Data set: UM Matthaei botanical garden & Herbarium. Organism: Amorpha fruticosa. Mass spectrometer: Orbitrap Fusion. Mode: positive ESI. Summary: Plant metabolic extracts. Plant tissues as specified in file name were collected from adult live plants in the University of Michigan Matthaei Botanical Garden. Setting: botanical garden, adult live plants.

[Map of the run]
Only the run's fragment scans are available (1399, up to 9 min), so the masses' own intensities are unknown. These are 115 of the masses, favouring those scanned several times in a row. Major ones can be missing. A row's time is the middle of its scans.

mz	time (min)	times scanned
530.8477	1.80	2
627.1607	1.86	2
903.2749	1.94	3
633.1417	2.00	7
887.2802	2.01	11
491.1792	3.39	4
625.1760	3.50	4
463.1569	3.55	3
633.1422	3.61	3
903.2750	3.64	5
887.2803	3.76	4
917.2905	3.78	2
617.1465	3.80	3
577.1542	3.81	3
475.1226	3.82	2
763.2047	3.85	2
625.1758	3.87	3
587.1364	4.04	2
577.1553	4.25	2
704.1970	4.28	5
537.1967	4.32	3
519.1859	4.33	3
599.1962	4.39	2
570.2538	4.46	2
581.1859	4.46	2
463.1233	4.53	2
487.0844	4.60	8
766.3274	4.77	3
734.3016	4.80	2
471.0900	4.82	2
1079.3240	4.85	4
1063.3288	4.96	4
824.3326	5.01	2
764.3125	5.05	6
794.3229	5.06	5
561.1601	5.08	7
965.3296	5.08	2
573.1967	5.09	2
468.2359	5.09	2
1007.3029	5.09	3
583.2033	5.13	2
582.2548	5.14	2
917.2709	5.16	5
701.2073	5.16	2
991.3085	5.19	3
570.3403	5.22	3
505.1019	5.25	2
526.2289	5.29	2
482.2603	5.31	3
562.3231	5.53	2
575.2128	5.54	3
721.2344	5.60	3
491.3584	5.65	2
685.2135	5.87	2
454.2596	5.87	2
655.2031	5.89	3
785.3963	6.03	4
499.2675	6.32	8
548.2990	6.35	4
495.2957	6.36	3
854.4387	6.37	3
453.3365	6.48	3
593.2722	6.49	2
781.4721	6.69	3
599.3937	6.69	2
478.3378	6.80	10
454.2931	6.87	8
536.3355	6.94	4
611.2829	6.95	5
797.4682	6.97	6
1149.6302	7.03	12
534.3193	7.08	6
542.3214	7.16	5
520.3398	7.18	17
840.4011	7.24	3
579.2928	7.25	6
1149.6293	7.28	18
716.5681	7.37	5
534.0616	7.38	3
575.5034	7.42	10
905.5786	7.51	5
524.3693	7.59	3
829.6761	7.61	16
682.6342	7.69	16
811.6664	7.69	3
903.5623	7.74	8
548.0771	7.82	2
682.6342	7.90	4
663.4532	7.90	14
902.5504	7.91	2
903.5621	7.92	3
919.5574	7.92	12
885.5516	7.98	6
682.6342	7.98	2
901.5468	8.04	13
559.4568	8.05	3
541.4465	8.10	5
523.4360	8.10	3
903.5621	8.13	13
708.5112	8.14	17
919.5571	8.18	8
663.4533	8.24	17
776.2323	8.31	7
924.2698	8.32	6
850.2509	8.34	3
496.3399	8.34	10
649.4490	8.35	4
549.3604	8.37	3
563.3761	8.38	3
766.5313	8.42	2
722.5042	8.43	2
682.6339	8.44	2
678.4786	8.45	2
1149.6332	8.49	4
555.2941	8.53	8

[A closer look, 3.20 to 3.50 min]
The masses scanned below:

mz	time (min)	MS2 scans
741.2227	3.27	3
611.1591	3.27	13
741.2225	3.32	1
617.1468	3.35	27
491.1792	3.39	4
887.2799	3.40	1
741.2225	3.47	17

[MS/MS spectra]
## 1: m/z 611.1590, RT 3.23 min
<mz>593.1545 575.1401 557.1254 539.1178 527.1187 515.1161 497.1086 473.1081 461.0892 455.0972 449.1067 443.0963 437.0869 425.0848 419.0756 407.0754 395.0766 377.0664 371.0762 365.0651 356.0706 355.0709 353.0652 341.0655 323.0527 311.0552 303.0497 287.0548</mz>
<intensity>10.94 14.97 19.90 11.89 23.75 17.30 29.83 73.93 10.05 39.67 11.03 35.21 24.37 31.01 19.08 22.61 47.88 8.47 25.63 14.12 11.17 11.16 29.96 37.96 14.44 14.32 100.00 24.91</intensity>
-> Composition C27H31O16+; not identified further. Estimated probability 0.97.
Fragment ions:
- 287.0548: C15H11O6+
- 303.0497: C15H11O7+
- 311.0552: C17H11O6+
- 341.0655: C18H13O7+
- 353.0652: C19H13O7+
- 371.0762: C19H15O8+
- 461.0892: C25H17O9+
- 473.1081: C23H21O11+
- 497.1086: C25H21O11+
- 527.1187: C26H23O12+
- 539.1178: C27H23O12+
- 575.1401: C27H27O14+

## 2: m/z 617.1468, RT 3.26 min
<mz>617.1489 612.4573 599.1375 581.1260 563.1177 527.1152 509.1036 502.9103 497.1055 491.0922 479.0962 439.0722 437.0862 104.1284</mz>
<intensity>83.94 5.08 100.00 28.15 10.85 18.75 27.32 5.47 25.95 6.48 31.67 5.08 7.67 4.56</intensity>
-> Likely Vicenin 2, O=c1cc(-c2ccc(O)cc2)oc2c(C3OC(CO)C(O)C(O)C3O)c(O)c(C3OC(CO)C(O)C(O)C3O)c(O)c12 (C27H30O15, [M+Na]+). Estimated probability 0.82. Likely class: Flavonoids.
Fragment ions:
- 437.0862: C21H18NaO9+
- 479.0962: C23H20NaO10+
- 497.1055: C23H22NaO11+
- 527.1152: C24H24NaO12+
- 599.1375: C27H28NaO14+
- 617.1489: C27H30NaO15+ (precursor)
Candidates for C27H30O15 [M+Na]+, with the chance of each:
- Vicenin 2, O=c1cc(-c2ccc(O)cc2)oc2c(C3OC(CO)C(O)C(O)C3O)c(O)c(C3OC(CO)C(O)C(O)C3O)c(O)c12 (0.82)
- O=c1c(-c2ccc(O)cc2)coc2c(C3OC(CO)C(O)C(O)C3O)c(O)c(C3OC(CO)C(O)C(O)C3O)c(O)c12 (0.04)
- other (0.14)

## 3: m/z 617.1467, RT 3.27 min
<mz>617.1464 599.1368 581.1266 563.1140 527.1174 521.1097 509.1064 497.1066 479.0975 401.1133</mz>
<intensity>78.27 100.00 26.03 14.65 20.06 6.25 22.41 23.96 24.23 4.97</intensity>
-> Likely Vicenin 2, O=c1cc(-c2ccc(O)cc2)oc2c(C3OC(CO)C(O)C(O)C3O)c(O)c(C3OC(CO)C(O)C(O)C3O)c(O)c12 (C27H30O15, [M+Na]+). Estimated probability 0.82. Likely class: Flavonoids.
Fragment ions:
- 497.1066: C23H22NaO11+
- 509.1064: C24H22NaO11+
- 521.1097: C27H21O11+
- 527.1174: C24H24NaO12+
- 599.1368: C27H28NaO14+
- 617.1464: C27H30NaO15+ (precursor)
Candidates for C27H30O15 [M+Na]+, with the chance of each:
- Vicenin 2, O=c1cc(-c2ccc(O)cc2)oc2c(C3OC(CO)C(O)C(O)C3O)c(O)c(C3OC(CO)C(O)C(O)C3O)c(O)c12 (0.82)
- O=c1c(-c2ccc(O)cc2)coc2c(C3OC(CO)C(O)C(O)C3O)c(O)c(C3OC(CO)C(O)C(O)C3O)c(O)c12 (0.04)
- other (0.14)

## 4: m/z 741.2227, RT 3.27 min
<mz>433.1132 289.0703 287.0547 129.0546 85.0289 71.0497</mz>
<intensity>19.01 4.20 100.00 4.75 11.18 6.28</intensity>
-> C33H41O19+; most likely C33H40O19 as [M+H]+. No structure assigned. Estimated probability 1.00. Likely class: Flavonoids.
Fragment ions:
- 71.0497: C4H7O+
- 85.0289: C4H5O2+
- 129.0546: C6H9O3+
- 287.0547: C15H11O6+
- 289.0703: C15H13O6+
- 433.1132: C21H21O10+
Candidates for C33H40O19 [M+H]+, with the chance of each:
- Kaempferol-3-Glucoside-2''-Rhamnoside-7-Rhamnoside, CC1OC(Oc2cc(O)c3c(=O)c(OC4OC(CO)C(O)C(O)C4OC4OC(C)C(O)C(O)C4O)c(-c4ccc(O)cc4)oc3c2)C(O)C(O)C1O (0.16)
- CC1OC(Oc2cc(O)c3c(=O)c(OC4OC(C)C(O)C(O)C4OC4OC(CO)C(O)C(O)C4O)c(-c4ccc(O)cc4)oc3c2)C(O)C(O)C1O (0.10)
- CC1OC(Oc2c(-c3ccc(O)cc3)oc3cc(OC4OC(CO)C(O)C(O)C4OC4OC(C)C(O)C(O)C4O)cc(O)c3c2=O)C(O)C(O)C1O (0.09)
- CC1OC(Oc2cc(O)c3c(=O)c(OC4OC(C)C(OC5OC(CO)C(O)C(O)C5O)C(O)C4O)c(-c4ccc(O)cc4)oc3c2)C(O)C(O)C1O (0.08)
- other (0.57)

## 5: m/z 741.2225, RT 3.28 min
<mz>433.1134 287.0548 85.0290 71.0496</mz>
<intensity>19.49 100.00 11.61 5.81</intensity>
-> C33H41O19+; most likely C33H40O19 as [M+H]+. No structure assigned. Estimated probability 1.00. Likely class: Flavonoids.
Fragment ions:
- 71.0496: C4H7O+
- 85.0290: C4H5O2+
- 287.0548: C15H11O6+
- 433.1134: C21H21O10+
Candidates for C33H40O19 [M+H]+, with the chance of each:
- Kaempferol-3-Glucoside-2''-Rhamnoside-7-Rhamnoside, CC1OC(Oc2cc(O)c3c(=O)c(OC4OC(CO)C(O)C(O)C4OC4OC(C)C(O)C(O)C4O)c(-c4ccc(O)cc4)oc3c2)C(O)C(O)C1O (0.16)
- CC1OC(Oc2cc(O)c3c(=O)c(OC4OC(C)C(O)C(O)C4OC4OC(CO)C(O)C(O)C4O)c(-c4ccc(O)cc4)oc3c2)C(O)C(O)C1O (0.10)
- CC1OC(Oc2c(-c3ccc(O)cc3)oc3cc(OC4OC(CO)C(O)C(O)C4OC4OC(C)C(O)C(O)C4O)cc(O)c3c2=O)C(O)C(O)C1O (0.09)
- CC1OC(Oc2cc(O)c3c(=O)c(OC4OC(C)C(OC5OC(CO)C(O)C(O)C5O)C(O)C4O)c(-c4ccc(O)cc4)oc3c2)C(O)C(O)C1O (0.08)
- other (0.57)

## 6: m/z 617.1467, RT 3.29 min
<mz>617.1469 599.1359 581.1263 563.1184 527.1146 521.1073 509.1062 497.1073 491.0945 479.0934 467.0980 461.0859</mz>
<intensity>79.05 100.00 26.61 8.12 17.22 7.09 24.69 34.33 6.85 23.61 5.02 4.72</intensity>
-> Composition C27H30NaO15+; not identified further.

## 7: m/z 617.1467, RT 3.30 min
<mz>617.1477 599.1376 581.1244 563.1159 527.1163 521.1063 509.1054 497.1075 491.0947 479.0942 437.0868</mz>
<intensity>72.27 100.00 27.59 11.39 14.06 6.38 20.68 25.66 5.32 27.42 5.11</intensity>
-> Likely Vicenin 2, O=c1cc(-c2ccc(O)cc2)oc2c(C3OC(CO)C(O)C(O)C3O)c(O)c(C3OC(CO)C(O)C(O)C3O)c(O)c12 (C27H30O15, [M+Na]+). Estimated probability 0.83. Likely class: Flavonoids.
Fragment ions:
- 437.0868: C21H18NaO9+
- 479.0942: C23H20NaO10+
- 509.1054: C24H22NaO11+
- 527.1163: C24H24NaO12+
- 599.1376: C27H28NaO14+
- 617.1477: C27H30NaO15+ (precursor)
Candidates for C27H30O15 [M+Na]+, with the chance of each:
- Vicenin 2, O=c1cc(-c2ccc(O)cc2)oc2c(C3OC(CO)C(O)C(O)C3O)c(O)c(C3OC(CO)C(O)C(O)C3O)c(O)c12 (0.83)
- O=c1c(-c2ccc(O)cc2)coc2c(C3OC(CO)C(O)C(O)C3O)c(O)c(C3OC(CO)C(O)C(O)C3O)c(O)c12 (0.04)
- other (0.13)

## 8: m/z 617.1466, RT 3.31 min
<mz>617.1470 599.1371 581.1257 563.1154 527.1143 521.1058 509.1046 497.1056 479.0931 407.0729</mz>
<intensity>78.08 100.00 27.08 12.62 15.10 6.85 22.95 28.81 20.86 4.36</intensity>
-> Likely Vicenin 2, O=c1cc(-c2ccc(O)cc2)oc2c(C3OC(CO)C(O)C(O)C3O)c(O)c(C3OC(CO)C(O)C(O)C3O)c(O)c12 (C27H30O15, [M+Na]+). Estimated probability 0.83. Likely class: Flavonoids.
Fragment ions:
- 497.1056: C23H22NaO11+
- 509.1046: C24H22NaO11+
- 599.1371: C27H28NaO14+
- 617.1470: C27H30NaO15+ (precursor)
Candidates for C27H30O15 [M+Na]+, with the chance of each:
- Vicenin 2, O=c1cc(-c2ccc(O)cc2)oc2c(C3OC(CO)C(O)C(O)C3O)c(O)c(C3OC(CO)C(O)C(O)C3O)c(O)c12 (0.83)
- O=c1c(-c2ccc(O)cc2)coc2c(C3OC(CO)C(O)C(O)C3O)c(O)c(C3OC(CO)C(O)C(O)C3O)c(O)c12 (0.04)
- other (0.13)

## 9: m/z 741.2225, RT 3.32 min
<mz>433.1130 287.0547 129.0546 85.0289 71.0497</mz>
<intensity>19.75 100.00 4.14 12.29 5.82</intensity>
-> C33H41O19+; most likely C33H40O19 as [M+H]+. No structure assigned. Estimated probability 1.00. Likely class: Flavonoids.
Fragment ions:
- 71.0497: C4H7O+
- 85.0289: C4H5O2+
- 129.0546: C6H9O3+
- 287.0547: C15H11O6+
- 433.1130: C21H21O10+
Candidates for C33H40O19 [M+H]+, with the chance of each:
- Kaempferol-3-Glucoside-2''-Rhamnoside-7-Rhamnoside, CC1OC(Oc2cc(O)c3c(=O)c(OC4OC(CO)C(O)C(O)C4OC4OC(C)C(O)C(O)C4O)c(-c4ccc(O)cc4)oc3c2)C(O)C(O)C1O (0.16)
- CC1OC(Oc2cc(O)c3c(=O)c(OC4OC(C)C(O)C(O)C4OC4OC(CO)C(O)C(O)C4O)c(-c4ccc(O)cc4)oc3c2)C(O)C(O)C1O (0.10)
- CC1OC(Oc2c(-c3ccc(O)cc3)oc3cc(OC4OC(CO)C(O)C(O)C4OC4OC(C)C(O)C(O)C4O)cc(O)c3c2=O)C(O)C(O)C1O (0.09)
- CC1OC(Oc2cc(O)c3c(=O)c(OC4OC(C)C(OC5OC(CO)C(O)C(O)C5O)C(O)C4O)c(-c4ccc(O)cc4)oc3c2)C(O)C(O)C1O (0.08)
- other (0.57)

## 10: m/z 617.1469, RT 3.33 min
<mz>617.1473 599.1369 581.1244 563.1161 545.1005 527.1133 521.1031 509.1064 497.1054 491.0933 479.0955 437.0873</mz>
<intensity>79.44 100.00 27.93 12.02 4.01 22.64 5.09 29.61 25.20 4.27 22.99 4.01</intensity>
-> Likely Vicenin 2, O=c1cc(-c2ccc(O)cc2)oc2c(C3OC(CO)C(O)C(O)C3O)c(O)c(C3OC(CO)C(O)C(O)C3O)c(O)c12 (C27H30O15, [M+Na]+). Estimated probability 0.83. Likely class: Flavonoids.
Fragment ions:
- 479.0955: C23H20NaO10+
- 497.1054: C23H22NaO11+
- 509.1064: C24H22NaO11+
- 599.1369: C27H28NaO14+
- 617.1473: C27H30NaO15+ (precursor)
Candidates for C27H30O15 [M+Na]+, with the chance of each:
- Vicenin 2, O=c1cc(-c2ccc(O)cc2)oc2c(C3OC(CO)C(O)C(O)C3O)c(O)c(C3OC(CO)C(O)C(O)C3O)c(O)c12 (0.83)
- O=c1c(-c2ccc(O)cc2)coc2c(C3OC(CO)C(O)C(O)C3O)c(O)c(C3OC(CO)C(O)C(O)C3O)c(O)c12 (0.04)
- other (0.13)

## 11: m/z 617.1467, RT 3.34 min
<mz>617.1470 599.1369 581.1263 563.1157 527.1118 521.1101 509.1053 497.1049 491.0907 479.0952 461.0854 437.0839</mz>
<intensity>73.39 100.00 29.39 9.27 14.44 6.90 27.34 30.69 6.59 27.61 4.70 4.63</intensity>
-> Likely Vicenin 2, O=c1cc(-c2ccc(O)cc2)oc2c(C3OC(CO)C(O)C(O)C3O)c(O)c(C3OC(CO)C(O)C(O)C3O)c(O)c12 (C27H30O15, [M+Na]+). Estimated probability 0.83. Likely class: Flavonoids.
Fragment ions:
- 437.0839: C21H18NaO9+
- 479.0952: C23H20NaO10+
- 497.1049: C23H22NaO11+
- 509.1053: C24H22NaO11+
- 521.1101: C27H21O11+
- 599.1369: C27H28NaO14+
- 617.1470: C27H30NaO15+ (precursor)
Candidates for C27H30O15 [M+Na]+, with the chance of each:
- Vicenin 2, O=c1cc(-c2ccc(O)cc2)oc2c(C3OC(CO)C(O)C(O)C3O)c(O)c(C3OC(CO)C(O)C(O)C3O)c(O)c12 (0.83)
- O=c1c(-c2ccc(O)cc2)coc2c(C3OC(CO)C(O)C(O)C3O)c(O)c(C3OC(CO)C(O)C(O)C3O)c(O)c12 (0.04)
- other (0.13)

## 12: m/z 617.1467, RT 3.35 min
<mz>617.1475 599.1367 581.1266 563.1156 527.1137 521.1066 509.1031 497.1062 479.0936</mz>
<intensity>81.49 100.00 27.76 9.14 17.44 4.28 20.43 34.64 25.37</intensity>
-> Likely Vicenin 2, O=c1cc(-c2ccc(O)cc2)oc2c(C3OC(CO)C(O)C(O)C3O)c(O)c(C3OC(CO)C(O)C(O)C3O)c(O)c12 (C27H30O15, [M+Na]+). Estimated probability 0.83. Likely class: Flavonoids.
Fragment ions:
- 497.1062: C23H22NaO11+
- 599.1367: C27H28NaO14+
- 617.1475: C27H30NaO15+ (precursor)
Candidates for C27H30O15 [M+Na]+, with the chance of each:
- Vicenin 2, O=c1cc(-c2ccc(O)cc2)oc2c(C3OC(CO)C(O)C(O)C3O)c(O)c(C3OC(CO)C(O)C(O)C3O)c(O)c12 (0.83)
- O=c1c(-c2ccc(O)cc2)coc2c(C3OC(CO)C(O)C(O)C3O)c(O)c(C3OC(CO)C(O)C(O)C3O)c(O)c12 (0.04)
- other (0.13)

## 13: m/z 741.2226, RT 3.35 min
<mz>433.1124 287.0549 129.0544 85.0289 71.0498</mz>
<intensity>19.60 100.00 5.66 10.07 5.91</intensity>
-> C33H41O19+; most likely C33H40O19 as [M+H]+. No structure assigned. Estimated probability 1.00. Likely class: Flavonoids.
Fragment ions:
- 71.0498: C4H7O+
- 85.0289: C4H5O2+
- 129.0544: C6H9O3+
- 287.0549: C15H11O6+
- 433.1124: C21H21O10+
Candidates for C33H40O19 [M+H]+, with the chance of each:
- Kaempferol-3-Glucoside-2''-Rhamnoside-7-Rhamnoside, CC1OC(Oc2cc(O)c3c(=O)c(OC4OC(CO)C(O)C(O)C4OC4OC(C)C(O)C(O)C4O)c(-c4ccc(O)cc4)oc3c2)C(O)C(O)C1O (0.16)
- CC1OC(Oc2cc(O)c3c(=O)c(OC4OC(C)C(O)C(O)C4OC4OC(CO)C(O)C(O)C4O)c(-c4ccc(O)cc4)oc3c2)C(O)C(O)C1O (0.10)
- CC1OC(Oc2c(-c3ccc(O)cc3)oc3cc(OC4OC(CO)C(O)C(O)C4OC4OC(C)C(O)C(O)C4O)cc(O)c3c2=O)C(O)C(O)C1O (0.09)
- CC1OC(Oc2cc(O)c3c(=O)c(OC4OC(C)C(OC5OC(CO)C(O)C(O)C5O)C(O)C4O)c(-c4ccc(O)cc4)oc3c2)C(O)C(O)C1O (0.08)
- other (0.57)

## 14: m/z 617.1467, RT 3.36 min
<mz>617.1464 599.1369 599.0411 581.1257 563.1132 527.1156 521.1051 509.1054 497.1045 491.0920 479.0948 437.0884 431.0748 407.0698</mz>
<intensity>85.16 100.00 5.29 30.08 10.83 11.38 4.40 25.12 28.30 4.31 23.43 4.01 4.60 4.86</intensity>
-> Likely Vicenin 2, O=c1cc(-c2ccc(O)cc2)oc2c(C3OC(CO)C(O)C(O)C3O)c(O)c(C3OC(CO)C(O)C(O)C3O)c(O)c12 (C27H30O15, [M+Na]+). Estimated probability 0.83. Likely class: Flavonoids.
Fragment ions:
- 479.0948: C23H20NaO10+
- 509.1054: C24H22NaO11+
- 527.1156: C24H24NaO12+
- 599.1369: C27H28NaO14+
- 617.1464: C27H30NaO15+ (precursor)
Candidates for C27H30O15 [M+Na]+, with the chance of each:
- Vicenin 2, O=c1cc(-c2ccc(O)cc2)oc2c(C3OC(CO)C(O)C(O)C3O)c(O)c(C3OC(CO)C(O)C(O)C3O)c(O)c12 (0.83)
- O=c1c(-c2ccc(O)cc2)coc2c(C3OC(CO)C(O)C(O)C3O)c(O)c(C3OC(CO)C(O)C(O)C3O)c(O)c12 (0.04)
- other (0.13)

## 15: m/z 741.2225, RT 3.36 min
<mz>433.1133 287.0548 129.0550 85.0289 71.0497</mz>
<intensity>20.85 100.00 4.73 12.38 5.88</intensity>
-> C33H41O19+; most likely C33H40O19 as [M+H]+. No structure assigned. Estimated probability 1.00. Likely class: Flavonoids.
Fragment ions:
- 71.0497: C4H7O+
- 85.0289: C4H5O2+
- 129.0550: C6H9O3+
- 287.0548: C15H11O6+
- 433.1133: C21H21O10+
Candidates for C33H40O19 [M+H]+, with the chance of each:
- Kaempferol-3-Glucoside-2''-Rhamnoside-7-Rhamnoside, CC1OC(Oc2cc(O)c3c(=O)c(OC4OC(CO)C(O)C(O)C4OC4OC(C)C(O)C(O)C4O)c(-c4ccc(O)cc4)oc3c2)C(O)C(O)C1O (0.16)
- CC1OC(Oc2cc(O)c3c(=O)c(OC4OC(C)C(O)C(O)C4OC4OC(CO)C(O)C(O)C4O)c(-c4ccc(O)cc4)oc3c2)C(O)C(O)C1O (0.10)
- CC1OC(Oc2c(-c3ccc(O)cc3)oc3cc(OC4OC(CO)C(O)C(O)C4OC4OC(C)C(O)C(O)C4O)cc(O)c3c2=O)C(O)C(O)C1O (0.09)
- CC1OC(Oc2cc(O)c3c(=O)c(OC4OC(C)C(OC5OC(CO)C(O)C(O)C5O)C(O)C4O)c(-c4ccc(O)cc4)oc3c2)C(O)C(O)C1O (0.08)
- other (0.57)

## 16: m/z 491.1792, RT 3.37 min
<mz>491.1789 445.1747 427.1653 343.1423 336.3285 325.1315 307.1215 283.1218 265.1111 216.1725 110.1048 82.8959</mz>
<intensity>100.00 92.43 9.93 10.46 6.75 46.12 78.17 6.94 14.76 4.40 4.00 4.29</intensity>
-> Candidate ion formulas, none certain: C25H28N2NaO7+ 0.25. Precursor loses CH2O2 to 445.1747, CH2O2 + H2O to 427.1653.

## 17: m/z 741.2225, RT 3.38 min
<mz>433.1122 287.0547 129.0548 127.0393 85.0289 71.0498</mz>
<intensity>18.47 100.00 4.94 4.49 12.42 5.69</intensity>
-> C33H41O19+; most likely C33H40O19 as [M+H]+. No structure assigned. Estimated probability 1.00. Likely class: Flavonoids.
Fragment ions:
- 71.0498: C4H7O+
- 85.0289: C4H5O2+
- 127.0393: C6H7O3+
- 129.0548: C6H9O3+
- 287.0547: C15H11O6+
Candidates for C33H40O19 [M+H]+, with the chance of each:
- Kaempferol-3-Glucoside-2''-Rhamnoside-7-Rhamnoside, CC1OC(Oc2cc(O)c3c(=O)c(OC4OC(CO)C(O)C(O)C4OC4OC(C)C(O)C(O)C4O)c(-c4ccc(O)cc4)oc3c2)C(O)C(O)C1O (0.16)
- CC1OC(Oc2cc(O)c3c(=O)c(OC4OC(C)C(O)C(O)C4OC4OC(CO)C(O)C(O)C4O)c(-c4ccc(O)cc4)oc3c2)C(O)C(O)C1O (0.10)
- CC1OC(Oc2c(-c3ccc(O)cc3)oc3cc(OC4OC(CO)C(O)C(O)C4OC4OC(C)C(O)C(O)C4O)cc(O)c3c2=O)C(O)C(O)C1O (0.09)
- CC1OC(Oc2cc(O)c3c(=O)c(OC4OC(C)C(OC5OC(CO)C(O)C(O)C5O)C(O)C4O)c(-c4ccc(O)cc4)oc3c2)C(O)C(O)C1O (0.08)
- other (0.57)

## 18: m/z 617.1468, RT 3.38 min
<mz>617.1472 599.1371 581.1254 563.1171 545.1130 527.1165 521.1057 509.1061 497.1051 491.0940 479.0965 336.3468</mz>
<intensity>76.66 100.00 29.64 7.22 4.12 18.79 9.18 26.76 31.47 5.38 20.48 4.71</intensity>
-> Likely Vicenin 2, O=c1cc(-c2ccc(O)cc2)oc2c(C3OC(CO)C(O)C(O)C3O)c(O)c(C3OC(CO)C(O)C(O)C3O)c(O)c12 (C27H30O15, [M+Na]+). Estimated probability 0.82. Likely class: Flavonoids.
Fragment ions:
- 497.1051: C23H22NaO11+
- 509.1061: C24H22NaO11+
- 527.1165: C24H24NaO12+
- 599.1371: C27H28NaO14+
- 617.1472: C27H30NaO15+ (precursor)
Candidates for C27H30O15 [M+Na]+, with the chance of each:
- Vicenin 2, O=c1cc(-c2ccc(O)cc2)oc2c(C3OC(CO)C(O)C(O)C3O)c(O)c(C3OC(CO)C(O)C(O)C3O)c(O)c12 (0.82)
- O=c1c(-c2ccc(O)cc2)coc2c(C3OC(CO)C(O)C(O)C3O)c(O)c(C3OC(CO)C(O)C(O)C3O)c(O)c12 (0.04)
- other (0.14)

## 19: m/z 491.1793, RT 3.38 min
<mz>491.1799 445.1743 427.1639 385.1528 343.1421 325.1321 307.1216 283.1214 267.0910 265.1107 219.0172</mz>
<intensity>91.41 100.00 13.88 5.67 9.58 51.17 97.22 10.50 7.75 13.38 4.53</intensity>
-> Candidate ion formulas, none certain: C25H28N2NaO7+ 0.44; C22H32KN2O8+ 0.15. Precursor loses CH2O2 to 445.1743, CH2O2 + H2O to 427.1639.

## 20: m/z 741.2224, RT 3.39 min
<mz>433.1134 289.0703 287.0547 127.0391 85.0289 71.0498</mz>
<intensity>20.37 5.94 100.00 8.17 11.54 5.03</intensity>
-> C33H41O19+; most likely C33H40O19 as [M+H]+. No structure assigned. Estimated probability 0.98. Likely class: Flavonoids.
Fragment ions:
- 71.0498: C4H7O+
- 85.0289: C4H5O2+
- 127.0391: C6H7O3+
- 287.0547: C15H11O6+
- 289.0703: C15H13O6+
- 433.1134: C21H21O10+
Candidates for C33H40O19 [M+H]+, with the chance of each:
- Kaempferol-3-Glucoside-2''-Rhamnoside-7-Rhamnoside, CC1OC(Oc2cc(O)c3c(=O)c(OC4OC(CO)C(O)C(O)C4OC4OC(C)C(O)C(O)C4O)c(-c4ccc(O)cc4)oc3c2)C(O)C(O)C1O (0.16)
- CC1OC(Oc2cc(O)c3c(=O)c(OC4OC(C)C(O)C(O)C4OC4OC(CO)C(O)C(O)C4O)c(-c4ccc(O)cc4)oc3c2)C(O)C(O)C1O (0.10)
- CC1OC(Oc2c(-c3ccc(O)cc3)oc3cc(OC4OC(CO)C(O)C(O)C4OC4OC(C)C(O)C(O)C4O)cc(O)c3c2=O)C(O)C(O)C1O (0.09)
- CC1OC(Oc2cc(O)c3c(=O)c(OC4OC(C)C(OC5OC(CO)C(O)C(O)C5O)C(O)C4O)c(-c4ccc(O)cc4)oc3c2)C(O)C(O)C1O (0.08)
- other (0.57)

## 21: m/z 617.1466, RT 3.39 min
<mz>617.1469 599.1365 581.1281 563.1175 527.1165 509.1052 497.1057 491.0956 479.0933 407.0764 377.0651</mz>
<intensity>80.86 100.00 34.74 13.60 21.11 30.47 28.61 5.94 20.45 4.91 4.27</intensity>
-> Likely Vicenin 2, O=c1cc(-c2ccc(O)cc2)oc2c(C3OC(CO)C(O)C(O)C3O)c(O)c(C3OC(CO)C(O)C(O)C3O)c(O)c12 (C27H30O15, [M+Na]+). Estimated probability 0.83. Likely class: Flavonoids.
Fragment ions:
- 377.0651: C19H14NaO7+
- 497.1057: C23H22NaO11+
- 509.1052: C24H22NaO11+
- 527.1165: C24H24NaO12+
- 599.1365: C27H28NaO14+
- 617.1469: C27H30NaO15+ (precursor)
Candidates for C27H30O15 [M+Na]+, with the chance of each:
- Vicenin 2, O=c1cc(-c2ccc(O)cc2)oc2c(C3OC(CO)C(O)C(O)C3O)c(O)c(C3OC(CO)C(O)C(O)C3O)c(O)c12 (0.83)
- O=c1c(-c2ccc(O)cc2)coc2c(C3OC(CO)C(O)C(O)C3O)c(O)c(C3OC(CO)C(O)C(O)C3O)c(O)c12 (0.04)
- other (0.13)

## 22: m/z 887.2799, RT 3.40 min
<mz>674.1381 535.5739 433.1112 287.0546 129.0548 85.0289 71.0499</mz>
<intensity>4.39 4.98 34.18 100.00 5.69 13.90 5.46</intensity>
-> Tentatively Astrasikokioside I, CC1OC(OCC2OC(Oc3c(-c4ccc(O)cc4)oc4cc(OC5OC(C)C(O)C(O)C5O)cc(O)c4c3=O)C(OC3OC(C)C(O)C(O)C3O)C(O)C2O)C(O)C(O)C1O or a related isomer (C39H50O23, [M+H]+). Estimated probability 0.53. Likely class: Flavonoids.
Fragment ions:
- 71.0499: C4H7O+
- 85.0289: C4H5O2+
- 129.0548: C6H9O3+
- 287.0546: C15H11O6+
Candidates for C39H50O23 [M+H]+, with the chance of each:
- Astrasikokioside I, CC1OC(OCC2OC(Oc3c(-c4ccc(O)cc4)oc4cc(OC5OC(C)C(O)C(O)C5O)cc(O)c4c3=O)C(OC3OC(C)C(O)C(O)C3O)C(O)C2O)C(O)C(O)C1O (0.27)
- Kaempferol 3-isorhamninoside-7-rhamnoside, CC1OC(Oc2cc(O)c3c(=O)c(OC4OC(COC5OC(C)C(OC6OC(C)C(O)C(O)C6O)C(O)C5O)C(O)C(O)C4O)c(-c4ccc(O)cc4)oc3c2)C(O)C(O)C1O (0.07)
- CC1OC(Oc2cc(O)c3c(=O)c(OC4OC(COC5OC(C)C(O)C(O)C5OC5OC(C)C(O)C(O)C5O)C(O)C(O)C4O)c(-c4ccc(O)cc4)oc3c2)C(O)C(O)C1O (0.04)
- other (0.62)

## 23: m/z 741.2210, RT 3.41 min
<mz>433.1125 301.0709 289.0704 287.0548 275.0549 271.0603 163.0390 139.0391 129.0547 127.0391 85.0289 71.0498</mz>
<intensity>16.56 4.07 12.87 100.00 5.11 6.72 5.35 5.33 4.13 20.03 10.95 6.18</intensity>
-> C33H41O19+; most likely C33H40O19 as [M+H]+. No structure assigned. A better scan would help confirm this. Estimated probability 0.81.
Fragment ions:
- 71.0498: C4H7O+
- 85.0289: C4H5O2+
- 127.0391: C6H7O3+
- 129.0547: C6H9O3+
- 139.0391: C7H7O3+
- 163.0390: C9H7O3+
- 271.0603: C15H11O5+
- 275.0549: C14H11O6+
- 287.0548: C15H11O6+
- 289.0704: C15H13O6+
- 301.0709: C16H13O6+
- 433.1125: C21H21O10+
Candidates for C33H40O19 [M+H]+, with the chance of each:
- Kaempferol-3-Glucoside-2''-Rhamnoside-7-Rhamnoside, CC1OC(Oc2cc(O)c3c(=O)c(OC4OC(CO)C(O)C(O)C4OC4OC(C)C(O)C(O)C4O)c(-c4ccc(O)cc4)oc3c2)C(O)C(O)C1O (0.13)
- CC1OC(Oc2cc(O)c3c(=O)c(OC4OC(C)C(O)C(O)C4OC4OC(CO)C(O)C(O)C4O)c(-c4ccc(O)cc4)oc3c2)C(O)C(O)C1O (0.08)
- CC1OC(Oc2c(-c3ccc(O)cc3)oc3cc(OC4OC(CO)C(O)C(O)C4OC4OC(C)C(O)C(O)C4O)cc(O)c3c2=O)C(O)C(O)C1O (0.07)
- CC1OC(Oc2cc(O)c3c(=O)c(OC4OC(C)C(OC5OC(CO)C(O)C(O)C5O)C(O)C4O)c(-c4ccc(O)cc4)oc3c2)C(O)C(O)C1O (0.06)
- other (0.66)

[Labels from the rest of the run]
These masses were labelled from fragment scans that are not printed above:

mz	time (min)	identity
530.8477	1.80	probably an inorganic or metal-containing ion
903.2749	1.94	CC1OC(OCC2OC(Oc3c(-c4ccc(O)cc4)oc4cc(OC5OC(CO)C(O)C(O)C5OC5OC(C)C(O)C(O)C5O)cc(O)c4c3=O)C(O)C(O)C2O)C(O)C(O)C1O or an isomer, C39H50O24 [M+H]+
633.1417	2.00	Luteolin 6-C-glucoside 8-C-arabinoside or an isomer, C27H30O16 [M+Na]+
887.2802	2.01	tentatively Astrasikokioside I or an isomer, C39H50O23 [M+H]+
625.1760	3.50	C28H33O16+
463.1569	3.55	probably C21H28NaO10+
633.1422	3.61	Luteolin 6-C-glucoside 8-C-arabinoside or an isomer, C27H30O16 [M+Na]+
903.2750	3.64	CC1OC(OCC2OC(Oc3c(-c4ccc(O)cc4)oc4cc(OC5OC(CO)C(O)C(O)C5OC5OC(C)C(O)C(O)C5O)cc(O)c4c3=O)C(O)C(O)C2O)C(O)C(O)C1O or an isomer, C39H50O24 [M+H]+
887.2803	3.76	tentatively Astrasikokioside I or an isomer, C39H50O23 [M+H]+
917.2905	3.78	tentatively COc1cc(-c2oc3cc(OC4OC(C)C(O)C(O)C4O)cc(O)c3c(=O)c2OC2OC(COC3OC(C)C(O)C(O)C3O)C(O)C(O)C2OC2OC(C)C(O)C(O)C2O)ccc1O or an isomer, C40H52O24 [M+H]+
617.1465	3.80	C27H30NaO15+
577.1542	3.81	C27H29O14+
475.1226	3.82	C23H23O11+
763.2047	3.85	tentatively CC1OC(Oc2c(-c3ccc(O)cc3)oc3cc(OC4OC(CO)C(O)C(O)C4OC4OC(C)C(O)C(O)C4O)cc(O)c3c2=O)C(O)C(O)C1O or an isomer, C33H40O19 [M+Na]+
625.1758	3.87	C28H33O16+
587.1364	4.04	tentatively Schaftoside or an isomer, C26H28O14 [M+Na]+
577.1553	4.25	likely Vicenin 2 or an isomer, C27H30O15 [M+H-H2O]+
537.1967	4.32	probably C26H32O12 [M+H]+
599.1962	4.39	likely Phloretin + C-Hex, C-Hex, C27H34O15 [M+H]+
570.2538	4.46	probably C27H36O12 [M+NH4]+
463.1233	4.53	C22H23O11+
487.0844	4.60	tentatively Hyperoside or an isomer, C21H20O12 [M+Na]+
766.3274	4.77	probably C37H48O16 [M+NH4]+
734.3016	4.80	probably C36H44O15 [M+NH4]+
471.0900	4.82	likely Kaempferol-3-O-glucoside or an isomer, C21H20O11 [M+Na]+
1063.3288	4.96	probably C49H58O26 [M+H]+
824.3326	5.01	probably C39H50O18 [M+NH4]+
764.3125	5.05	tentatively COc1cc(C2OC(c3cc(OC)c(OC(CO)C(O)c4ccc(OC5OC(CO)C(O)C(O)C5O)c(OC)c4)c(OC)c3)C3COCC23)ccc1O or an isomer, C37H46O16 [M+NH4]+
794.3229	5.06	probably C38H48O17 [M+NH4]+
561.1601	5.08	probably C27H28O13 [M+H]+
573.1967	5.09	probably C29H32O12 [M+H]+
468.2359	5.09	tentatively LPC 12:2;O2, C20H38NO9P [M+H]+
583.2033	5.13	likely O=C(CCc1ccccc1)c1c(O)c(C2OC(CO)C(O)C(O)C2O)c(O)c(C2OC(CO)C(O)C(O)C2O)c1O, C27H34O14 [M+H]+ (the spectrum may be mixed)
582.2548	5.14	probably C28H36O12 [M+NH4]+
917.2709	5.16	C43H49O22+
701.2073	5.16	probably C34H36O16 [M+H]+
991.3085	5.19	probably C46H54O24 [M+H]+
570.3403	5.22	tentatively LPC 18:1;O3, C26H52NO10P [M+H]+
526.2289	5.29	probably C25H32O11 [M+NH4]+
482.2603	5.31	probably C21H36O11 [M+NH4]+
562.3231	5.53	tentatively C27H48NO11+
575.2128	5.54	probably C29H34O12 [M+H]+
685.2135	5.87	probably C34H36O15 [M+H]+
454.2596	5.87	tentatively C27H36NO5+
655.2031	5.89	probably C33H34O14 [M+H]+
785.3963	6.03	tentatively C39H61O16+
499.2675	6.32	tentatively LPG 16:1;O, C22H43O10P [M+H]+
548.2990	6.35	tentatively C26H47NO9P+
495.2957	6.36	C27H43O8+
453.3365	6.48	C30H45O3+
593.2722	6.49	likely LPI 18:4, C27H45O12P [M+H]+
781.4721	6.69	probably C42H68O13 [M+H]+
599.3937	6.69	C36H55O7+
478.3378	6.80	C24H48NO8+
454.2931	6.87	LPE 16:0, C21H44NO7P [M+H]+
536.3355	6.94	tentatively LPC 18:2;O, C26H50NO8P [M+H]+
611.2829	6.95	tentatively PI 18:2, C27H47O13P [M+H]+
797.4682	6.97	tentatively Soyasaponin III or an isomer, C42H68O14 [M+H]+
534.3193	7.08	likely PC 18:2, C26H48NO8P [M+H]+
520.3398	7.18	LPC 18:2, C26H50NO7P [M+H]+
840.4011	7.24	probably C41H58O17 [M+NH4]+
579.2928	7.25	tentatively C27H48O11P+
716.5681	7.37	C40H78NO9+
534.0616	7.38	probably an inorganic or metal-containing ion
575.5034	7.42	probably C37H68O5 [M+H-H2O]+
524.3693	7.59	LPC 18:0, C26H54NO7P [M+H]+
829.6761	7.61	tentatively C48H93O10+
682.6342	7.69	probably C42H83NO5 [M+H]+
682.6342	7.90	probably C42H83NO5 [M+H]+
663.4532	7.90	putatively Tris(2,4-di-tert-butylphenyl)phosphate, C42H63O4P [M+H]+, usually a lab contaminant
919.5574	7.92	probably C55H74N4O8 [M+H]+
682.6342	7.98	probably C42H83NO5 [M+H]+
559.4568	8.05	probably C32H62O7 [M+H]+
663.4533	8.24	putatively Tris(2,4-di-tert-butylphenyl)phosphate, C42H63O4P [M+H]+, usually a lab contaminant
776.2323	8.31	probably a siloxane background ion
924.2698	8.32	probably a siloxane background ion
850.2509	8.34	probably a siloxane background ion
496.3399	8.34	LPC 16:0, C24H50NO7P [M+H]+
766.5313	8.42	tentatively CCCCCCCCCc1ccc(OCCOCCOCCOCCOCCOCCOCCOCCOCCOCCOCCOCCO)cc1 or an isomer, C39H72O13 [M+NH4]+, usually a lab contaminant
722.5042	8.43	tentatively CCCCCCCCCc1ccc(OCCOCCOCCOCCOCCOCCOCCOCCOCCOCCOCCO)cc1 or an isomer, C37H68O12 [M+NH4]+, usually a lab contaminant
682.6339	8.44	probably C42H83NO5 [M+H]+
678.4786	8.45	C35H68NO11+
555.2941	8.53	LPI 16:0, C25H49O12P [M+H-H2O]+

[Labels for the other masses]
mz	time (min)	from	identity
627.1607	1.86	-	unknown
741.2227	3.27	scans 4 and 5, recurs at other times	probably C33H40O19 [M+H]+ (perhaps background, or a peak's tail)
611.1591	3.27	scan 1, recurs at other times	C27H31O16+ (perhaps background, or a peak's tail)
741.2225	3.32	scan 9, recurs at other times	probably C33H40O19 [M+H]+ (perhaps background, or a peak's tail)
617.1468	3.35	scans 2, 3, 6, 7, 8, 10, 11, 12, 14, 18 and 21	likely Vicenin 2, C27H30O15 [M+Na]+
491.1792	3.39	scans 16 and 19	unknown
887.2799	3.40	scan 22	tentatively Astrasikokioside I or an isomer, C39H50O23 [M+H]+
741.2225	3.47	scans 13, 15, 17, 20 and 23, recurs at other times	probably C33H40O19 [M+H]+ (perhaps background, or a peak's tail)
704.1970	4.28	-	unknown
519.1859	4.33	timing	probably [M+H-H2O]+ of the molecule that gives 537.1967 (C26H32O12)
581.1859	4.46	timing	probably [M+H-H2O]+ of the molecule that gives 599.1962 (likely Phloretin + C-Hex, C-Hex)
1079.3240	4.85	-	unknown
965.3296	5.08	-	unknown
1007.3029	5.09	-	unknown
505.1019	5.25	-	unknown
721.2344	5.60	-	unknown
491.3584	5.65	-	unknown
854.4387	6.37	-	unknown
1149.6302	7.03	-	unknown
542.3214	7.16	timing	probably [M+Na]+ of the molecule that gives 520.3398 (LPC 18:2)
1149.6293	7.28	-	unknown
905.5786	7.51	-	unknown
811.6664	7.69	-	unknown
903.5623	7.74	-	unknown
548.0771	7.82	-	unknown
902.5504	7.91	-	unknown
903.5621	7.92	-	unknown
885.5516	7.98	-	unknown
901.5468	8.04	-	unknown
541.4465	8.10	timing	probably [M+H-H2O]+ of the molecule that gives 559.4568 (C32H62O7)
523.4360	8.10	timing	probably [M+H-2H2O]+ of the molecule that gives 559.4568 (C32H62O7)
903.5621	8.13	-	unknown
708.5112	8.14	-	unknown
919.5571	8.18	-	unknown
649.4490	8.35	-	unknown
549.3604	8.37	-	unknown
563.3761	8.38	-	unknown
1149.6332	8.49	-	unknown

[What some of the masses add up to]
- At 4.32 min, 2 masses probably come from one molecule, C26H32O12: 537.1967 [M+H]+ and 519.1859 [M+H-H2O]+.
- At 4.39 min, 2 masses probably come from one molecule, likely Phloretin + C-Hex, C-Hex (C27H34O15): 599.1962 [M+H]+ and 581.1859 [M+H-H2O]+.
- At 7.18 min, 2 masses probably come from one molecule, LPC 18:2 (C26H50NO7P): 520.3398 [M+H]+ and 542.3214 [M+Na]+.
- At 8.05 min, 3 masses probably come from one molecule, C32H62O7: 559.4568 [M+H]+, 541.4465 [M+H-H2O]+ and 523.4360 [M+H-2H2O]+.